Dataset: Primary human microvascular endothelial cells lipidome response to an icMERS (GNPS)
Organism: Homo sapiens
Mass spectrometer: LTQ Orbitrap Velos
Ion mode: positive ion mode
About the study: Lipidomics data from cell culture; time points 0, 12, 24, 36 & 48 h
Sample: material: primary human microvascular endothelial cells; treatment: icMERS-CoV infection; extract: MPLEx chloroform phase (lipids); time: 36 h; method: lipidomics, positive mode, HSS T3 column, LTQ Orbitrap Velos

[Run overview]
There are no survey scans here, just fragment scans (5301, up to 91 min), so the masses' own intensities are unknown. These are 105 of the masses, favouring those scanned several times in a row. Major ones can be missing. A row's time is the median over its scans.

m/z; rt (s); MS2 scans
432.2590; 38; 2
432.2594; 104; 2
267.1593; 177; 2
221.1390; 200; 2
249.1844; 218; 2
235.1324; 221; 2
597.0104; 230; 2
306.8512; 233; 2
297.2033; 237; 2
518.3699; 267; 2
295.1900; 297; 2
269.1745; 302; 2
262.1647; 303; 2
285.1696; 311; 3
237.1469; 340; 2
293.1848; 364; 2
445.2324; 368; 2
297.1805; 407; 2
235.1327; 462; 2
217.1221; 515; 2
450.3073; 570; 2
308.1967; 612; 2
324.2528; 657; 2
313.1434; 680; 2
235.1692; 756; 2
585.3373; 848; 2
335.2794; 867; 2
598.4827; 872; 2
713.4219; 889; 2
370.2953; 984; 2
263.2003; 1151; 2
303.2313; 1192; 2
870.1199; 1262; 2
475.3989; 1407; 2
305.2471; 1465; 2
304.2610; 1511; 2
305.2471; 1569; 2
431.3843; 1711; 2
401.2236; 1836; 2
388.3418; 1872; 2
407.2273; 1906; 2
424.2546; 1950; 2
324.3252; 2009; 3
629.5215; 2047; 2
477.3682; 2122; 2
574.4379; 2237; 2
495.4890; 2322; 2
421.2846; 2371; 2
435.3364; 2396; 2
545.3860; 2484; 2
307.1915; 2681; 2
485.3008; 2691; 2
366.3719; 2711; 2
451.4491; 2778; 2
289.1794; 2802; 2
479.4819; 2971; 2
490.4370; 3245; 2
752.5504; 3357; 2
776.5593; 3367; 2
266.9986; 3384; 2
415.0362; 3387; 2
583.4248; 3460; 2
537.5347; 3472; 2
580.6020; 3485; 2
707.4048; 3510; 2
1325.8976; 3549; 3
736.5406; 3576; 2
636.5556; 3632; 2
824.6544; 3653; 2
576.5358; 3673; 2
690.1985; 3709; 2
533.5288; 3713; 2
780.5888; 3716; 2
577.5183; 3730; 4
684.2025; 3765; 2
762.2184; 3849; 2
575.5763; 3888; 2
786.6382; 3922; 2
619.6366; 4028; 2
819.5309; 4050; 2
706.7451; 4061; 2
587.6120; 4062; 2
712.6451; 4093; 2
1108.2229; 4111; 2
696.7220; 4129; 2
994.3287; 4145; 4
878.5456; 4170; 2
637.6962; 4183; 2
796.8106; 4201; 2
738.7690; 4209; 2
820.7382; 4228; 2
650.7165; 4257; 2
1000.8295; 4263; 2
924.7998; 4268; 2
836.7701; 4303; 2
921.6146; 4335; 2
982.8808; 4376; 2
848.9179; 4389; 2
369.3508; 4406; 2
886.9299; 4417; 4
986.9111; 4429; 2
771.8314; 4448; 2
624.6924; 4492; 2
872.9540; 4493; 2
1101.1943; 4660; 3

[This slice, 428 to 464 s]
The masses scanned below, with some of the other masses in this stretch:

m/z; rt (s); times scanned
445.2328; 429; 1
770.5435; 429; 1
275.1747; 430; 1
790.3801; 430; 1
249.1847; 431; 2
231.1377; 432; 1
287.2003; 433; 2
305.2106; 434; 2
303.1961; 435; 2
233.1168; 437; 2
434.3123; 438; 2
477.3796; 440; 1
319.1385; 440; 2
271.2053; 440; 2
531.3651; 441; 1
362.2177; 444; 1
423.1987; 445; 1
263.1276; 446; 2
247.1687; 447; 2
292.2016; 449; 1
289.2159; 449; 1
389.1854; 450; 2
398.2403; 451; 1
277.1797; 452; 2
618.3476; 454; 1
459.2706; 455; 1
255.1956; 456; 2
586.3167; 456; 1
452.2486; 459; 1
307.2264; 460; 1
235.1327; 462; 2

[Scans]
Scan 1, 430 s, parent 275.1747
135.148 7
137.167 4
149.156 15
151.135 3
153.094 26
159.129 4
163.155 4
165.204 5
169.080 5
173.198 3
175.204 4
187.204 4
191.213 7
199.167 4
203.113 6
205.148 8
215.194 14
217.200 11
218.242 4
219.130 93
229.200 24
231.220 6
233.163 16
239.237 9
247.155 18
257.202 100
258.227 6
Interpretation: Ion formula probably C16H23N2O2+. This scan alone may not settle the call. Much of the strong signal is not assigned to this ion.

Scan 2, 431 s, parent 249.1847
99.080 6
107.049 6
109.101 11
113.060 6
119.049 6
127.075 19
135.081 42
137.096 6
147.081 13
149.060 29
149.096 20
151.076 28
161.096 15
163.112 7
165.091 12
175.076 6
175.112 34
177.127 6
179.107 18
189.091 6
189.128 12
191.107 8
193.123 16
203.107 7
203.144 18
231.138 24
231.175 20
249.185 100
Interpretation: The ion is C16H25O2+. Confidence 1.00.
Fragment ions:
99.080 C6H11O+
107.049 C7H7O+
109.101 C8H13+
113.060 C6H9O2+
119.049 C8H7O+
127.075 C7H11O2+
135.081 C9H11O+
137.096 C9H13O+
147.081 C10H11O+
149.060 C9H9O2+
149.096 C10H13O+
151.076 C9H11O2+
161.096 C11H13O+
163.112 C11H15O+
165.091 C10H13O2+
175.112 C12H15O+
177.127 C12H17O+
179.107 C11H15O2+
189.128 C13H17O+
191.107 C12H15O2+
193.123 C12H17O2+
203.144 C14H19O+
231.175 C16H23O+
249.185 C16H25O2+ (precursor)

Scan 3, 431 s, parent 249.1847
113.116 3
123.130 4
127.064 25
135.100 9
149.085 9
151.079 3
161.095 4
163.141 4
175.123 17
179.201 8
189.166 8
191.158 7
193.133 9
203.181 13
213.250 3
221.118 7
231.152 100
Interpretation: The ion is C16H25O2+. This scan alone may not settle the call. Much of the strong signal is not assigned to this ion.

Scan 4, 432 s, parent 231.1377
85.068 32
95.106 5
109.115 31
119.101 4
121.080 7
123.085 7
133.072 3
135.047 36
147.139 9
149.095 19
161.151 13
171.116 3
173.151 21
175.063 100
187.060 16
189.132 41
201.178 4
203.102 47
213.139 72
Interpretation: The ion is C15H19O2+. This scan alone may not settle the call. Much of the strong signal is not assigned to this ion.

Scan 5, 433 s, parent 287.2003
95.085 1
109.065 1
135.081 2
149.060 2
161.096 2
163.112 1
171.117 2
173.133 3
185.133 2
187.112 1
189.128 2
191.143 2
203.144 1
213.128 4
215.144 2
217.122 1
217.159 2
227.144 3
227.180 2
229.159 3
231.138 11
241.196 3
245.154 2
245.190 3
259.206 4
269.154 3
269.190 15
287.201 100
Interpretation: The ion is C19H27O2+. Confidence 1.00.
Fragment ions:
95.085 C7H11+
109.065 C7H9O+
135.081 C9H11O+
149.060 C9H9O2+
161.096 C11H13O+
163.112 C11H15O+
171.117 C13H15+
173.133 C13H17+
185.133 C14H17+
187.112 C13H15O+
189.128 C13H17O+
191.143 C13H19O+
203.144 C14H19O+
213.128 C15H17O+
215.144 C15H19O+
217.122 C14H17O2+
217.159 C15H21O+
227.144 C16H19O+
227.180 C17H23+
229.159 C16H21O+
231.138 C15H19O2+
241.196 C18H25+
245.154 C16H21O2+
245.190 C17H25O+
259.206 C18H27O+
269.190 C19H25O+
287.201 C19H27O2+ (precursor)

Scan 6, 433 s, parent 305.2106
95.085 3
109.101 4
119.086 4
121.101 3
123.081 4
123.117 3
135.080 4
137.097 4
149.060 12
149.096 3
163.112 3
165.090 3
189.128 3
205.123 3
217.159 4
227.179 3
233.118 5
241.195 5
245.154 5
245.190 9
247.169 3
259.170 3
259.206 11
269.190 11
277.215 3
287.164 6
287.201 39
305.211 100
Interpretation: The ion is C19H29O3+. Confidence 1.00.
Fragment ions:
95.085 C7H11+
109.101 C8H13+
119.086 C9H11+
121.101 C9H13+
123.081 C8H11O+
123.117 C9H15+
135.080 C9H11O+
137.097 C9H13O+
149.060 C9H9O2+
149.096 C10H13O+
163.112 C11H15O+
165.090 C10H13O2+
189.128 C13H17O+
205.123 C13H17O2+
217.159 C15H21O+
227.179 C17H23+
233.118 C14H17O3+
241.195 C18H25+
245.154 C16H21O2+
245.190 C17H25O+
247.169 C16H23O2+
259.170 C17H23O2+
259.206 C18H27O+
269.190 C19H25O+
287.201 C19H27O2+
305.211 C19H29O3+ (precursor)

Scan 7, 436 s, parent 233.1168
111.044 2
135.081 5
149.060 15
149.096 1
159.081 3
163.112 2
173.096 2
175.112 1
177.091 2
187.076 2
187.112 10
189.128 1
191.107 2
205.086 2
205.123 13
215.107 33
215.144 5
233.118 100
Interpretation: The ion is C14H17O3+. Confidence 0.99.
Fragment ions:
111.044 C6H7O2+
135.081 C9H11O+
149.060 C9H9O2+
159.081 C11H11O+
163.112 C11H15O+
173.096 C12H13O+
177.091 C11H13O2+
187.076 C12H11O2+
187.112 C13H15O+
191.107 C12H15O2+
205.086 C12H13O3+
205.123 C13H17O2+
215.107 C14H15O2+
233.118 C14H17O3+ (precursor)

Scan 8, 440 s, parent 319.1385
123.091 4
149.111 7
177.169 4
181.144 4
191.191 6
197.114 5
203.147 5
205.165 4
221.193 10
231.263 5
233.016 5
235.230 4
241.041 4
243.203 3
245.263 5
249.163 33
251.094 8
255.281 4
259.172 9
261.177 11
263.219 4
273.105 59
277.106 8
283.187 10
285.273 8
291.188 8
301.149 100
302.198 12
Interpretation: Ion formula probably C14H23O8+. This scan alone may not settle the call. Much of the strong signal is not assigned to this ion.

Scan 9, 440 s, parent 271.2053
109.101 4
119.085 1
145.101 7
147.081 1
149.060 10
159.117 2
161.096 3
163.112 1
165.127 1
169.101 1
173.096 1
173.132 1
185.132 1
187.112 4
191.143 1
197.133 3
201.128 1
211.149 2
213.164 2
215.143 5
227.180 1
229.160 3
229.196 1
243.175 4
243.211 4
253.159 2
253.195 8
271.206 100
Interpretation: The ion is C19H27O+. Confidence 1.00.
Fragment ions:
109.101 C8H13+
119.085 C9H11+
145.101 C11H13+
147.081 C10H11O+
159.117 C12H15+
161.096 C11H13O+
163.112 C11H15O+
165.127 C11H17O+
169.101 C13H13+
173.096 C12H13O+
173.132 C13H17+
185.132 C14H17+
187.112 C13H15O+
191.143 C13H19O+
197.133 C15H17+
201.128 C14H17O+
211.149 C16H19+
213.164 C16H21+
215.143 C15H19O+
227.180 C17H23+
229.160 C16H21O+
229.196 C17H25+
243.175 C17H23O+
243.211 C18H27+
253.195 C19H25+
271.206 C19H27O+ (precursor)

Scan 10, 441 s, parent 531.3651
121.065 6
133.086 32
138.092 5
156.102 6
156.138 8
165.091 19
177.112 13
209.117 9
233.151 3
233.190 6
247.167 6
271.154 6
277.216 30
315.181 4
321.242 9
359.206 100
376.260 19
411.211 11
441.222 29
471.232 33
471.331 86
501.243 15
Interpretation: Fragments with one fitting formula: 156.138 C9H18NO+, 156.102 C8H14NO2+, 138.092 C8H12NO+, 133.086 C6H13O3+, 121.065 C8H9O+. Commonly read as 133.086 (polyethylene glycol unit), though other structures fit.

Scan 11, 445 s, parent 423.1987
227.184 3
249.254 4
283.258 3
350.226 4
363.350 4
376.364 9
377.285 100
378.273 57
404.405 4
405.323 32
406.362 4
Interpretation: The ion is C20H32NaO8+. This ion alone may not settle the call. Much of the strong signal is not assigned to this ion.

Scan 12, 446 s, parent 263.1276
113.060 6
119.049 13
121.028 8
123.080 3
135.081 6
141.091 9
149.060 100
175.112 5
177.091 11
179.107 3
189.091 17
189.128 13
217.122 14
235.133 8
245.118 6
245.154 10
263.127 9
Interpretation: The ion is C15H19O4+. Confidence 1.00.
Fragment ions:
113.060 C6H9O2+
119.049 C8H7O+
121.028 C7H5O2+
135.081 C9H11O+
141.091 C8H13O2+
149.060 C9H9O2+
175.112 C12H15O+
177.091 C11H13O2+
189.091 C12H13O2+
189.128 C13H17O+
217.122 C14H17O2+
235.133 C14H19O3+
245.118 C15H17O3+
263.127 C15H19O4+ (precursor)

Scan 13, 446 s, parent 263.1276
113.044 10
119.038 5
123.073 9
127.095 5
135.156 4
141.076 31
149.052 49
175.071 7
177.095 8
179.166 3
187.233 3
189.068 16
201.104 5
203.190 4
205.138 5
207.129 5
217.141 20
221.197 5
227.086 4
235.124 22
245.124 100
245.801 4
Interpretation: The ion is C15H19O4+. This scan alone may not settle the call. Much of the strong signal is not assigned to this ion.

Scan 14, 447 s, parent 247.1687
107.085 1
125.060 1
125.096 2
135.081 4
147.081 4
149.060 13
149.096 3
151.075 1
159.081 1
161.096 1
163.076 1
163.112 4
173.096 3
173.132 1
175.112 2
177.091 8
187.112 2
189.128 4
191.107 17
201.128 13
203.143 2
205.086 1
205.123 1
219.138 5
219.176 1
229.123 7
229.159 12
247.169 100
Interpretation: The ion is C16H23O2+. Confidence 1.00.
Fragment ions:
107.085 C8H11+
125.060 C7H9O2+
125.096 C8H13O+
135.081 C9H11O+
147.081 C10H11O+
149.060 C9H9O2+
149.096 C10H13O+
151.075 C9H11O2+
159.081 C11H11O+
161.096 C11H13O+
163.076 C10H11O2+
163.112 C11H15O+
173.096 C12H13O+
173.132 C13H17+
175.112 C12H15O+
177.091 C11H13O2+
187.112 C13H15O+
189.128 C13H17O+
191.107 C12H15O2+
201.128 C14H17O+
203.143 C14H19O+
205.123 C13H17O2+
219.138 C14H19O2+
229.159 C16H21O+
247.169 C16H23O2+ (precursor)

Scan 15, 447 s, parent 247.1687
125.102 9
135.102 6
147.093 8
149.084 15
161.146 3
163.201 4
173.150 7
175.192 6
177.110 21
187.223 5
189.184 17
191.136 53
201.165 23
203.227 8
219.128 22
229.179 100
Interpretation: The ion is C16H23O2+. This scan alone may not settle the call. Much of the strong signal is not assigned to this ion.

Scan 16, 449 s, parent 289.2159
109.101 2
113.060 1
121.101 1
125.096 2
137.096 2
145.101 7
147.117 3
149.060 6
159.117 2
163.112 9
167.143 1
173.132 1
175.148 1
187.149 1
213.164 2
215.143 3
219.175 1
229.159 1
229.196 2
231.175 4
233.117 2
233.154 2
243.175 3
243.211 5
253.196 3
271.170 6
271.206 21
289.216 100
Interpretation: The ion is C19H29O2+. Confidence 1.00.
Fragment ions:
109.101 C8H13+
113.060 C6H9O2+
121.101 C9H13+
125.096 C8H13O+
137.096 C9H13O+
145.101 C11H13+
147.117 C11H15+
149.060 C9H9O2+
159.117 C12H15+
163.112 C11H15O+
167.143 C11H19O+
173.132 C13H17+
175.148 C13H19+
187.149 C14H19+
213.164 C16H21+
215.143 C15H19O+
219.175 C15H23O+
229.159 C16H21O+
229.196 C17H25+
231.175 C16H23O+
233.154 C15H21O2+
243.175 C17H23O+
243.211 C18H27+
253.196 C19H25+
271.206 C19H27O+
289.216 C19H29O2+ (precursor)

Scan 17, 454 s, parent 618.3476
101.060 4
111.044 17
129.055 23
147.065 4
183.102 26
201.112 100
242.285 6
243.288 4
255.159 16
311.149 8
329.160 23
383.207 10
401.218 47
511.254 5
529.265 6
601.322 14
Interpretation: Likely (AA-BD)3 cyclic, O=C1CCCCC(=O)OCCCCOC(=O)CCCCC(=O)OCCCCOC(=O)CCCCC(=O)OCCCCO1 (C30H48O12, [M+NH4]+). Confidence 0.82. Class: Carboxylic acids and derivatives.
Candidates for C30H48O12 [M+NH4]+, with the chance of each:
(AA-BD)3 cyclic, O=C1CCCCC(=O)OCCCCOC(=O)CCCCC(=O)OCCCCOC(=O)CCCCC(=O)OCCCCO1: 0.82
none of these: 0.18
Fragment ions:
101.060 C5H9O2+
111.044 C6H7O2+
129.055 C6H9O3+
183.102 C10H15O3+
201.112 C10H17O4+
242.285 C16H36N+
255.159 C14H23O4+
311.149 C16H23O6+
329.160 C16H25O7+
383.207 C20H31O7+
401.218 C20H33O8+
529.265 C26H41O11+
601.322 C30H49O12+

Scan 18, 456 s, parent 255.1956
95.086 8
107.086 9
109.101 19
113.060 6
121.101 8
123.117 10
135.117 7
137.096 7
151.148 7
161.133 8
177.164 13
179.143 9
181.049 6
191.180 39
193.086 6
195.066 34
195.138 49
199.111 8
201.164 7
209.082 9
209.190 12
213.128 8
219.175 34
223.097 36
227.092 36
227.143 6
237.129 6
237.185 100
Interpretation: The ion is C15H27O3+. Confidence 1.00.
Fragment ions:
95.086 C7H11+
107.086 C8H11+
109.101 C8H13+
113.060 C6H9O2+
121.101 C9H13+
123.117 C9H15+
135.117 C10H15+
137.096 C9H13O+
151.148 C11H19+
161.133 C12H17+
177.164 C13H21+
179.143 C12H19O+
191.180 C14H23+
195.138 C12H19O2+
201.164 C15H21+
209.190 C14H25O+
219.175 C15H23O+
237.185 C15H25O2+

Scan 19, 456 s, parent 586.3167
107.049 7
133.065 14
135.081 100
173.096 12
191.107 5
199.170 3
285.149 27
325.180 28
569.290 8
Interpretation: Tentatively CC(C)(c1ccc(O)cc1)c1ccc(OCC(O)COc2ccc(C(C)(C)c3ccc(OCC4CO4)cc3)cc2)cc1 or a related isomer (C36H40O6, [M+NH4]+). Confidence 0.50.
Candidates for C36H40O6 [M+NH4]+, with the chance of each:
CC(C)(c1ccc(O)cc1)c1ccc(OCC(O)COc2ccc(C(C)(C)c3ccc(OCC4CO4)cc3)cc2)cc1: 0.39
CC1(C)c2ccc(cc2)OCC(O)COc2ccc(cc2)C(C)(C)c2ccc(cc2)OCC(O)COc2ccc1cc2: 0.32
none of these: 0.29
Fragment ions:
107.049 C7H7O+
133.065 C9H9O+
135.081 C9H11O+
173.096 C12H13O+
191.107 C12H15O2+
285.149 C18H21O3+
325.180 C21H25O3+
569.290 C36H41O6+

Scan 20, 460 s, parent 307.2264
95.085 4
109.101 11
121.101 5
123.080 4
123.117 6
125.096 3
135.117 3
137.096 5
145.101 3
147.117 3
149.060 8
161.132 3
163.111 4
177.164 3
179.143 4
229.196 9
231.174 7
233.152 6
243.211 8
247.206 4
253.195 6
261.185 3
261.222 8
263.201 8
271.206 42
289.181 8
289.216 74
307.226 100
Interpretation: The ion is C19H31O3+. Confidence 1.00.
Candidates for C19H30O3 [M+H]+, with the chance of each:
Oxandrolone, CC12COC(=O)CC1CCC1C2CCC2(C)C1CCC2(C)O: 0.07
CC1=CCCC(C)(O)C2OC(C1)C1C(=O)CCC(C(C)C)C12: 0.03
none of these: 0.90
Fragment ions:
95.085 C7H11+
109.101 C8H13+
121.101 C9H13+
123.080 C8H11O+
123.117 C9H15+
125.096 C8H13O+
135.117 C10H15+
137.096 C9H13O+
145.101 C11H13+
147.117 C11H15+
149.060 C9H9O2+
161.132 C12H17+
163.111 C11H15O+
177.164 C13H21+
179.143 C12H19O+
229.196 C17H25+
231.174 C16H23O+
243.211 C18H27+
247.206 C17H27O+
253.195 C19H25+
261.185 C17H25O2+
261.222 C18H29O+
263.201 C17H27O2+
271.206 C19H27O+
289.216 C19H29O2+
307.226 C19H31O3+ (precursor)

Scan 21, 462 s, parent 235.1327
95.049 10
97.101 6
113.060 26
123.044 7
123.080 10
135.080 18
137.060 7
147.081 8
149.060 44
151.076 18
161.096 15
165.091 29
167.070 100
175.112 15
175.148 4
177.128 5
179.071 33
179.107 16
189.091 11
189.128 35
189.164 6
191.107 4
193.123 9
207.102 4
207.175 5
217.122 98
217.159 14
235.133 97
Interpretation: The ion is C14H19O3+. Confidence 1.00.
Fragment ions:
95.049 C6H7O+
97.101 C7H13+
113.060 C6H9O2+
123.044 C7H7O2+
123.080 C8H11O+
135.080 C9H11O+
137.060 C8H9O2+
147.081 C10H11O+
149.060 C9H9O2+
151.076 C9H11O2+
161.096 C11H13O+
165.091 C10H13O2+
167.070 C9H11O3+
175.112 C12H15O+
177.128 C12H17O+
179.071 C10H11O3+
179.107 C11H15O2+
189.091 C12H13O2+
189.128 C13H17O+
191.107 C12H15O2+
193.123 C12H17O2+
207.102 C12H15O3+
217.122 C14H17O2+
235.133 C14H19O3+ (precursor)

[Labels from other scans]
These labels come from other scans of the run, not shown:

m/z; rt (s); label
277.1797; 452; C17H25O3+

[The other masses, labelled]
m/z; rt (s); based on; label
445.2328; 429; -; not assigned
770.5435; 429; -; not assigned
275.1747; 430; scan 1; tentatively C16H23N2O2+ (the spectrum may be mixed)
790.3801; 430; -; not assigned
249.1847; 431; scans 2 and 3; C16H25O2+
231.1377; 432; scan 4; probably C15H19O2+ (the spectrum may be mixed)
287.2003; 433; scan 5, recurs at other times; C19H27O2+ (perhaps background, or a peak's tail)
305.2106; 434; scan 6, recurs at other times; C19H29O3+ (perhaps background, or a peak's tail)
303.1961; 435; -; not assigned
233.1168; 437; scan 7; C14H17O3+
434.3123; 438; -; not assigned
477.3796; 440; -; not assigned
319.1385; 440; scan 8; tentatively C14H23O8+ (the spectrum may be mixed)
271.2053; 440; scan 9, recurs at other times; C19H27O+ (perhaps background, or a peak's tail)
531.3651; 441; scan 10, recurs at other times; not assigned (perhaps background, or a peak's tail)
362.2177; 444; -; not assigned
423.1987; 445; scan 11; probably C20H32NaO8+ (the spectrum may be mixed)
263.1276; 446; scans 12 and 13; C15H19O4+
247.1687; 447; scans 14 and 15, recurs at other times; C16H23O2+ (perhaps background, or a peak's tail)
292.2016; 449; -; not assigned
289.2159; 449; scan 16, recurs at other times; C19H29O2+ (perhaps background, or a peak's tail)
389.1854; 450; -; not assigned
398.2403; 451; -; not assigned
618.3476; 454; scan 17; likely (AA-BD)3 cyclic, C30H48O12 [M+NH4]+, usually a lab contaminant
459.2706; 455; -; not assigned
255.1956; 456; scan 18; C15H27O3+
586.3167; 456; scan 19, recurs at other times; tentatively CC(C)(c1ccc(O)cc1)c1ccc(OCC(O)COc2ccc(C(C)(C)c3ccc(OCC4CO4)cc3)cc2)cc1 or an isomer, C36H40O6 [M+NH4]+, usually a lab contaminant (perhaps background, or a peak's tail)
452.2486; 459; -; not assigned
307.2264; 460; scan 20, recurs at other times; C19H31O3+ (perhaps background, or a peak's tail)
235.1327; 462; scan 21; C14H19O3+